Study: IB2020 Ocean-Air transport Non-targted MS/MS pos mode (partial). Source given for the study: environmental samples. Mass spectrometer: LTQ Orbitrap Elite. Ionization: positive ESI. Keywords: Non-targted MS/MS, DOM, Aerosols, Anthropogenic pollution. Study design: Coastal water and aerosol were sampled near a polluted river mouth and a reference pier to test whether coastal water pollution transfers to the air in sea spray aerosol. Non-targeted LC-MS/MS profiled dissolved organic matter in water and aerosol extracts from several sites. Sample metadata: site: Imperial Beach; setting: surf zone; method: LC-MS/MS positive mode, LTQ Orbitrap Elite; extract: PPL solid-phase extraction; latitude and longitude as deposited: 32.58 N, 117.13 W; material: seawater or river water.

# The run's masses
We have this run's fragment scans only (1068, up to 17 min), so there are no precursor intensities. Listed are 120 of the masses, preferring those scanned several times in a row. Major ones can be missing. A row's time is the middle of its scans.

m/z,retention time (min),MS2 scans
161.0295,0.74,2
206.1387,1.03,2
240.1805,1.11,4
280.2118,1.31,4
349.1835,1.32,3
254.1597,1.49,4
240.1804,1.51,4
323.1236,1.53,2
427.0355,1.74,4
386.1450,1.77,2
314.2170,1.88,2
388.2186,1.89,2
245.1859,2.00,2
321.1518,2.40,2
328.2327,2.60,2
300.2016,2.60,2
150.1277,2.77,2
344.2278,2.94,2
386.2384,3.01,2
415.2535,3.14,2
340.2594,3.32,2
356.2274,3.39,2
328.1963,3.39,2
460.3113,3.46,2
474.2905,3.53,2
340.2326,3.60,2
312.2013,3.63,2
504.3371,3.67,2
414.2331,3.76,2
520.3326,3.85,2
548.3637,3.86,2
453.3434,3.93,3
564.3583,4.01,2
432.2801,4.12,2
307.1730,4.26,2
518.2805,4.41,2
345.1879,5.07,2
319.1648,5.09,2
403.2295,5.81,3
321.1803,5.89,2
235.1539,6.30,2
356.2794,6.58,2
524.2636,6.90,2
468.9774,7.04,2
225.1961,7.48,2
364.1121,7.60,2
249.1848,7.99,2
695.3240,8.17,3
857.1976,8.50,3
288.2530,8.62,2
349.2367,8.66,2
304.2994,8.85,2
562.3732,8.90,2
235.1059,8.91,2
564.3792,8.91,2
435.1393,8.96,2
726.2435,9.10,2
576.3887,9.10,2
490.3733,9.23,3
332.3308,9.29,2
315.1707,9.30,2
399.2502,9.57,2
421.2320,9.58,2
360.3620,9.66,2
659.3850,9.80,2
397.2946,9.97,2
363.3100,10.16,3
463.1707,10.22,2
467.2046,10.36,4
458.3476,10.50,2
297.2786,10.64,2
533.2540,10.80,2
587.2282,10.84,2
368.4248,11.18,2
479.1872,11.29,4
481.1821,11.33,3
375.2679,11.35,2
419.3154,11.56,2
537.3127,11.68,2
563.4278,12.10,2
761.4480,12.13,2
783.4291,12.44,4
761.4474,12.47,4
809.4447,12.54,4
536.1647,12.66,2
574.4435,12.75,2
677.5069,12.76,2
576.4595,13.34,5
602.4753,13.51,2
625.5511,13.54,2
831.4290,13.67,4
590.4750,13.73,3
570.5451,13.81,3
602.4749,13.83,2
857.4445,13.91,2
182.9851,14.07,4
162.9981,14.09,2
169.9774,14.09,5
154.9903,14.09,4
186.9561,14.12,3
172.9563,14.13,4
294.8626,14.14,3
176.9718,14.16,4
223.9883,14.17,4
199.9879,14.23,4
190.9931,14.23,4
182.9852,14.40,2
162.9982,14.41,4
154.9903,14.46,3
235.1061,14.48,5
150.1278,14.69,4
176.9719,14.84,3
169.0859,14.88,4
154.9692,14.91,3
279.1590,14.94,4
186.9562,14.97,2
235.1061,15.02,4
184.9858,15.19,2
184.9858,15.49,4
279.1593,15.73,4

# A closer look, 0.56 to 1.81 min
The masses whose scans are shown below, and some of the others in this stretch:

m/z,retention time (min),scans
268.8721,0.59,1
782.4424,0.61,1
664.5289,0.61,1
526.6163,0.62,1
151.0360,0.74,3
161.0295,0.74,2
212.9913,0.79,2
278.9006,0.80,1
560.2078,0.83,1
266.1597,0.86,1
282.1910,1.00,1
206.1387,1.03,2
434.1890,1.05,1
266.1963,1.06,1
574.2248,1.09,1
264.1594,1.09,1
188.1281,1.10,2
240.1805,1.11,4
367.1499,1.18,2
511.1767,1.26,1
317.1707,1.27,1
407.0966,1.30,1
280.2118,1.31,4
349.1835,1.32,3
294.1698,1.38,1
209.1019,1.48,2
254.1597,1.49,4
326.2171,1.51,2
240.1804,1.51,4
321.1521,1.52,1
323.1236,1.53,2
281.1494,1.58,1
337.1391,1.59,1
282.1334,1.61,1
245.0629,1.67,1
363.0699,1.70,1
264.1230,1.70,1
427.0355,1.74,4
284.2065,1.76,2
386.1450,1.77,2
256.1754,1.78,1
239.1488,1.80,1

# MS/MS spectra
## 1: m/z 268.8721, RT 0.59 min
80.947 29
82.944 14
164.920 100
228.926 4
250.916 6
Likely inorganic or metal-containing ion. Estimated probability 0.80.

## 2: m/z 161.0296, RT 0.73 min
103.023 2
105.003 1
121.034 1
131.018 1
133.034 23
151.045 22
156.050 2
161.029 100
Probably not a sample metabolite as such: magnesium adduct ion, MgC4H9O5+. A better scan would help confirm this. Estimated probability 0.92.

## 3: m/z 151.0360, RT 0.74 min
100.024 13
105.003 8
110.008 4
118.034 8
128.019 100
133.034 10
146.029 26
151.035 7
Probably not a sample metabolite as such: magnesium adduct ion, MgC5H7N2O2+. Estimated probability 0.56.

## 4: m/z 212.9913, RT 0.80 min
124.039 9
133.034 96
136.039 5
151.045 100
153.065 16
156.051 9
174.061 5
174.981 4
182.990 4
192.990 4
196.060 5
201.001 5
Precursor loses SO3 to 133.034. No formula scored well. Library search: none.

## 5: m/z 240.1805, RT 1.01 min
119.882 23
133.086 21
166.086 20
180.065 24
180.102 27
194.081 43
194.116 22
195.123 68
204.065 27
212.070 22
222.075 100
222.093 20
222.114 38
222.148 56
Composition C10H26NO5+; not identified further. A better scan would help confirm this.

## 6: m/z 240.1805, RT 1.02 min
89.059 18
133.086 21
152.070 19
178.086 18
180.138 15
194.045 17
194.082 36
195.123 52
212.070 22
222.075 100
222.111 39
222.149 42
Composition C10H26NO5+; not identified further. A better scan would help confirm this.

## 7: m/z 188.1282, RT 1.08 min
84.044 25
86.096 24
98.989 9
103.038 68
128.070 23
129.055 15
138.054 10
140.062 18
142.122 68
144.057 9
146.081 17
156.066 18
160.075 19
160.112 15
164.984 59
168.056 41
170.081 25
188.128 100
Tentative composition C9H18NO3+.

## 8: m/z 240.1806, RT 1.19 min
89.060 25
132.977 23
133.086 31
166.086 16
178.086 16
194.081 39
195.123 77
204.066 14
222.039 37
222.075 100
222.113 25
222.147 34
Tentative composition C10H26NO5+.

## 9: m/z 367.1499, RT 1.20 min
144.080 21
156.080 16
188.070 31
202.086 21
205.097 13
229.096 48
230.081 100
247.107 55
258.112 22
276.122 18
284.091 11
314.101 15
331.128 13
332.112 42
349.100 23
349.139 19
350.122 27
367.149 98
Tentatively Tryptophan 2-C-mannoside, NC(Cc1c(C2OC(CO)C(O)C(O)C2O)[nH]c2ccccc12)C(=O)O (C17H22N2O7, [M+H]+). Estimated probability 0.60.
Peak formulas, by exact mass: 367.149 precursor; 350.122 C17H20NO7+ loss of NH3; 349.139 C17H21N2O6+ loss of H2O; 332.112 C17H18NO6+ loss of H2O + NH3; 331.128 C17H19N2O5+ loss of 2 H2O; 314.101 C17H16NO5+ loss of 2 H2O + NH3; 284.091 C16H14NO4+; 276.122 C15H18NO4+ loss of C2H5NO3; 258.112 C15H16NO3+; 247.107 C13H15N2O3+; 230.081 C13H12NO3+; 229.096 C13H13N2O2+; 205.097 C11H13N2O2+; 202.086 C12H12NO2+; 188.070 C11H10NO2+; 156.080 C11H10N+; 144.080 C10H10N+
Possible structures for C17H22N2O7 [M+H]+ (probability): Tryptophan 2-C-mannoside, NC(Cc1c(C2OC(CO)C(O)C(O)C2O)[nH]c2ccccc12)C(=O)O (0.60); O=C(O)C1Cc2c([nH]c3ccccc23)C(C(O)C(O)C(O)C(O)CO)N1 (0.10); 1-beta-D-Glucopyranosyl-L-tryptophan, NC(Cc1cn(C2OC(CO)C(O)C(O)C2O)c2ccccc12)C(=O)O (0.06); other (0.24)

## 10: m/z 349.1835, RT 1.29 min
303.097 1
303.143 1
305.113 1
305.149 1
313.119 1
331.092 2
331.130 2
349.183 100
Composition C14H30NaO8+; not identified further. This ion alone may not settle the call.

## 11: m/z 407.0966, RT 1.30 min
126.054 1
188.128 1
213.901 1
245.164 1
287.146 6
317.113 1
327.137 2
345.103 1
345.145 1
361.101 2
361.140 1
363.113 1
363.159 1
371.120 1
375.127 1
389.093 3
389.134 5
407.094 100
Precursor loses HCl to 371.120. Small ions: 126.054 C6H8NO2+. No formula scored well. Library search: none.

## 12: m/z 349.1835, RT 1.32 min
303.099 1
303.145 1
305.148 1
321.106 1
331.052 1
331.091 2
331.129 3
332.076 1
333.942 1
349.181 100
Tentative composition C14H30NaO8+. This ion alone may not settle the call.

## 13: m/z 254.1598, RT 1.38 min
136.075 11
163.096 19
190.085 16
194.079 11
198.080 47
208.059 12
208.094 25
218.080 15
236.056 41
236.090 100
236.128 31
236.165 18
Composition C10H24NO6+; not identified further. A better scan would help confirm this.

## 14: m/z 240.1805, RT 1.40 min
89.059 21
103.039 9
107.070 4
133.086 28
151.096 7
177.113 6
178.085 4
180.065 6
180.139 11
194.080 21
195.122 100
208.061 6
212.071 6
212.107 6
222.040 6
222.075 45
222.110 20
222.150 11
Tentatively 3,6,9,12-Tetraoxatetradecan-1-ol, CCOCCOCCOCCOCCO (C10H22O5, [M+NH4]+).

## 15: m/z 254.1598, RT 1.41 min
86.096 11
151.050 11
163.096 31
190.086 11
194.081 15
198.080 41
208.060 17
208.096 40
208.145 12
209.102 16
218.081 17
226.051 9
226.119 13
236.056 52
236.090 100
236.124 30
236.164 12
Composition C10H24NO6+; not identified further. A better scan would help confirm this.

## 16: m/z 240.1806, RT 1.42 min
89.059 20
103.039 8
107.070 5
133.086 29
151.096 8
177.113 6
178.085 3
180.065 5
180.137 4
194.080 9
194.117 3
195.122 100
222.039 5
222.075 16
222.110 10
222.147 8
Ion C10H26NO5+, likely [M+NH4]+ of C10H22O5; structure open. Estimated probability 0.78. Likely class: Organooxygen compounds. A better scan would help confirm this.
Peak formulas, by exact mass: 195.122 C8H19O5+ loss of C2H7N; 151.096 C6H15O4+ loss of C4H11NO; 107.070 C4H11O3+; 103.039 C4H7O3+; 89.059 C4H9O2+
Possible structures for C10H22O5 [M+NH4]+ (probability): 3,6,9,12-Tetraoxatetradecan-1-ol, CCOCCOCCOCCOCCO (0.35); other (0.65)

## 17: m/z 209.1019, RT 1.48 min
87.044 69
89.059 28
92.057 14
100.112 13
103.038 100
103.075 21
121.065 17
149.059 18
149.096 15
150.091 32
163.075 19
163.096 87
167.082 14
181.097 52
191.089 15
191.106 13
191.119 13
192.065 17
Precursor loses CH2O2 to 163.096. Small ions: 163.096 C7H15O4+, 103.075 C5H11O2+, 103.038 C4H7O3+, 89.059 C4H9O2+, 87.044 C4H7O2+. No formula scored well. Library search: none.

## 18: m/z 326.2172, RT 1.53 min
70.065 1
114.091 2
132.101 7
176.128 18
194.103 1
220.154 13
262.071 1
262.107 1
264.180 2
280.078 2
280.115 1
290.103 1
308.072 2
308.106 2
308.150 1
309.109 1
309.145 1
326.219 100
Candidate ion formulas, none certain: C14H32NO7+ 0.56. If C14H32NO7+: peaks explained: 264.180 C12H26NO5+, 220.154 C10H22NO4+, 176.128 C8H18NO3+. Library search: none.

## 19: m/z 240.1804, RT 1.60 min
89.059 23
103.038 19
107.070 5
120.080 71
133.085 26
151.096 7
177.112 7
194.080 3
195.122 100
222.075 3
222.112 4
Composition C10H26NO5+; not identified further. Estimated probability 0.97. Likely class: Organooxygen compounds. A better scan would help confirm this.
Peak formulas, by exact mass: 195.122 C8H19O5+ loss of C2H7N; 177.112 C8H17O4+; 151.096 C6H15O4+ loss of C4H11NO; 107.070 C4H11O3+; 103.038 C4H7O3+; 89.059 C4H9O2+

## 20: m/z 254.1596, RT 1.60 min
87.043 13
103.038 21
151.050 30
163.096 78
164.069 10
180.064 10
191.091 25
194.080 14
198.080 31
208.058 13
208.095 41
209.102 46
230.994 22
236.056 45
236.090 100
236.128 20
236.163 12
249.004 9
Composition C10H24NO6+; not identified further. A better scan would help confirm this.

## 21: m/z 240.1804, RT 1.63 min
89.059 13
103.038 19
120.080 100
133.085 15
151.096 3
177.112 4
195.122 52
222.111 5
Composition C10H26NO5+; not identified further. A better scan would help confirm this. Estimated probability 0.97.
Peak formulas, by exact mass: 195.122 C8H19O5+ loss of C2H7N; 177.112 C8H17O4+; 103.038 C4H7O3+; 89.059 C4H9O2+

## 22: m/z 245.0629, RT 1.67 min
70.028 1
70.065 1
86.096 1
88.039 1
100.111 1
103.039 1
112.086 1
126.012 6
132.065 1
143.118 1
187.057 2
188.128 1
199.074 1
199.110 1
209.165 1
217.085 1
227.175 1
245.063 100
Small ions: 103.039 C4H7O3+, 88.039 C3H6NO2+, 70.065 C4H8N+, 70.028 C3H4NO+. No formula scored well. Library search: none.

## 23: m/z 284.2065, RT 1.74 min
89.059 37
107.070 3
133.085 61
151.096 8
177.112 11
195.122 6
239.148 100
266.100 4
Tentatively 3,6,9,12,15-Pentaoxaheptadecan-1-ol, CCOCCOCCOCCOCCOCCO (C12H26O6, [M+NH4]+). Estimated probability 0.53.
Peak formulas, by exact mass: 239.148 C10H23O6+ loss of C2H7N; 195.122 C8H19O5+ loss of C4H11NO; 151.096 C6H15O4+; 133.085 C6H13O3+; 89.059 C4H9O2+
Possible structures for C12H26O6 [M+NH4]+ (probability): 3,6,9,12,15-Pentaoxaheptadecan-1-ol, CCOCCOCCOCCOCCOCCO (0.53); other (0.47)

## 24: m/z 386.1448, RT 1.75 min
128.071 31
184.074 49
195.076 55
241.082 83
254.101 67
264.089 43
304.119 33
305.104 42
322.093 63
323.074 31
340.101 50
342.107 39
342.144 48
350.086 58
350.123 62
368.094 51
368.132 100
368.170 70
Precursor loses 2 H2O to 350.123. Small ions: 128.071 C6H10NO2+. No formula scored well. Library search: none.

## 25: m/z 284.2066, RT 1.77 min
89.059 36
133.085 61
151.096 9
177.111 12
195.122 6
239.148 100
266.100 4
Tentatively 3,6,9,12,15-Pentaoxaheptadecan-1-ol, CCOCCOCCOCCOCCOCCO (C12H26O6, [M+NH4]+). Estimated probability 0.54. Likely class: Organooxygen compounds.
Peak formulas, by exact mass: 239.148 C10H23O6+ loss of C2H7N; 195.122 C8H19O5+ loss of C4H11NO; 151.096 C6H15O4+; 133.085 C6H13O3+; 89.059 C4H9O2+
Possible structures for C12H26O6 [M+NH4]+ (probability): 3,6,9,12,15-Pentaoxaheptadecan-1-ol, CCOCCOCCOCCOCCOCCO (0.54); other (0.46)

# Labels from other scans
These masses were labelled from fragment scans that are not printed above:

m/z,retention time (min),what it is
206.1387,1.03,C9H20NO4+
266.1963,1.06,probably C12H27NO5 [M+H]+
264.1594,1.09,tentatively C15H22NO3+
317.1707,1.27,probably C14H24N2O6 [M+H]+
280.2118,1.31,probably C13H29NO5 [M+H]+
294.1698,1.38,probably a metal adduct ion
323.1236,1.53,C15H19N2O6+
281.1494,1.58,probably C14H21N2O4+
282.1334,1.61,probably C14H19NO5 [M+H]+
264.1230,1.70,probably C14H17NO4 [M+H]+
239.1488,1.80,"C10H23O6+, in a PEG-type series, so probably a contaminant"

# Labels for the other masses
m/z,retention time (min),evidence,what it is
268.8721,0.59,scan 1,probably an inorganic or metal-containing ion
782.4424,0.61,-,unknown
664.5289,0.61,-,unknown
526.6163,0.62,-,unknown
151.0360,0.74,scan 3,probably a magnesium adduct ion
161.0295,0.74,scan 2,probably a magnesium adduct ion
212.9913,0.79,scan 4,unknown
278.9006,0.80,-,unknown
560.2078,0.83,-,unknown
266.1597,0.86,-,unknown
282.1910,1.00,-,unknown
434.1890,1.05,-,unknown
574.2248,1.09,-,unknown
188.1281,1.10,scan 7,tentatively C9H18NO3+
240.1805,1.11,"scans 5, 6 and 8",probably C10H26NO5+
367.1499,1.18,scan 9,"tentatively Tryptophan 2-C-mannoside, C17H22N2O7 [M+H]+"
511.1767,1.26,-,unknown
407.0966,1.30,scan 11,unknown
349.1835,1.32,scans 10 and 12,probably C14H30NaO8+
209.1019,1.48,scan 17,unknown
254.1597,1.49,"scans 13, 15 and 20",probably C10H24NO6+
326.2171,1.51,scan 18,unknown
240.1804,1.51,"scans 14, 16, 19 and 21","tentatively 3,6,9,12-Tetraoxatetradecan-1-ol, C10H22O5 [M+NH4]+, usually a lab contaminant"
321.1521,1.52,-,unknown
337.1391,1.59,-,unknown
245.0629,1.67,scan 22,unknown
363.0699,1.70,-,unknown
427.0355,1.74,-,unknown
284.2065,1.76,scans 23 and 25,"tentatively 3,6,9,12,15-Pentaoxaheptadecan-1-ol, C12H26O6 [M+NH4]+, usually a lab contaminant"
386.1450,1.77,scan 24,unknown
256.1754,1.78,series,"likely a PEG-type polymer or detergent, in a series 44.026 Da apart in neutral mass"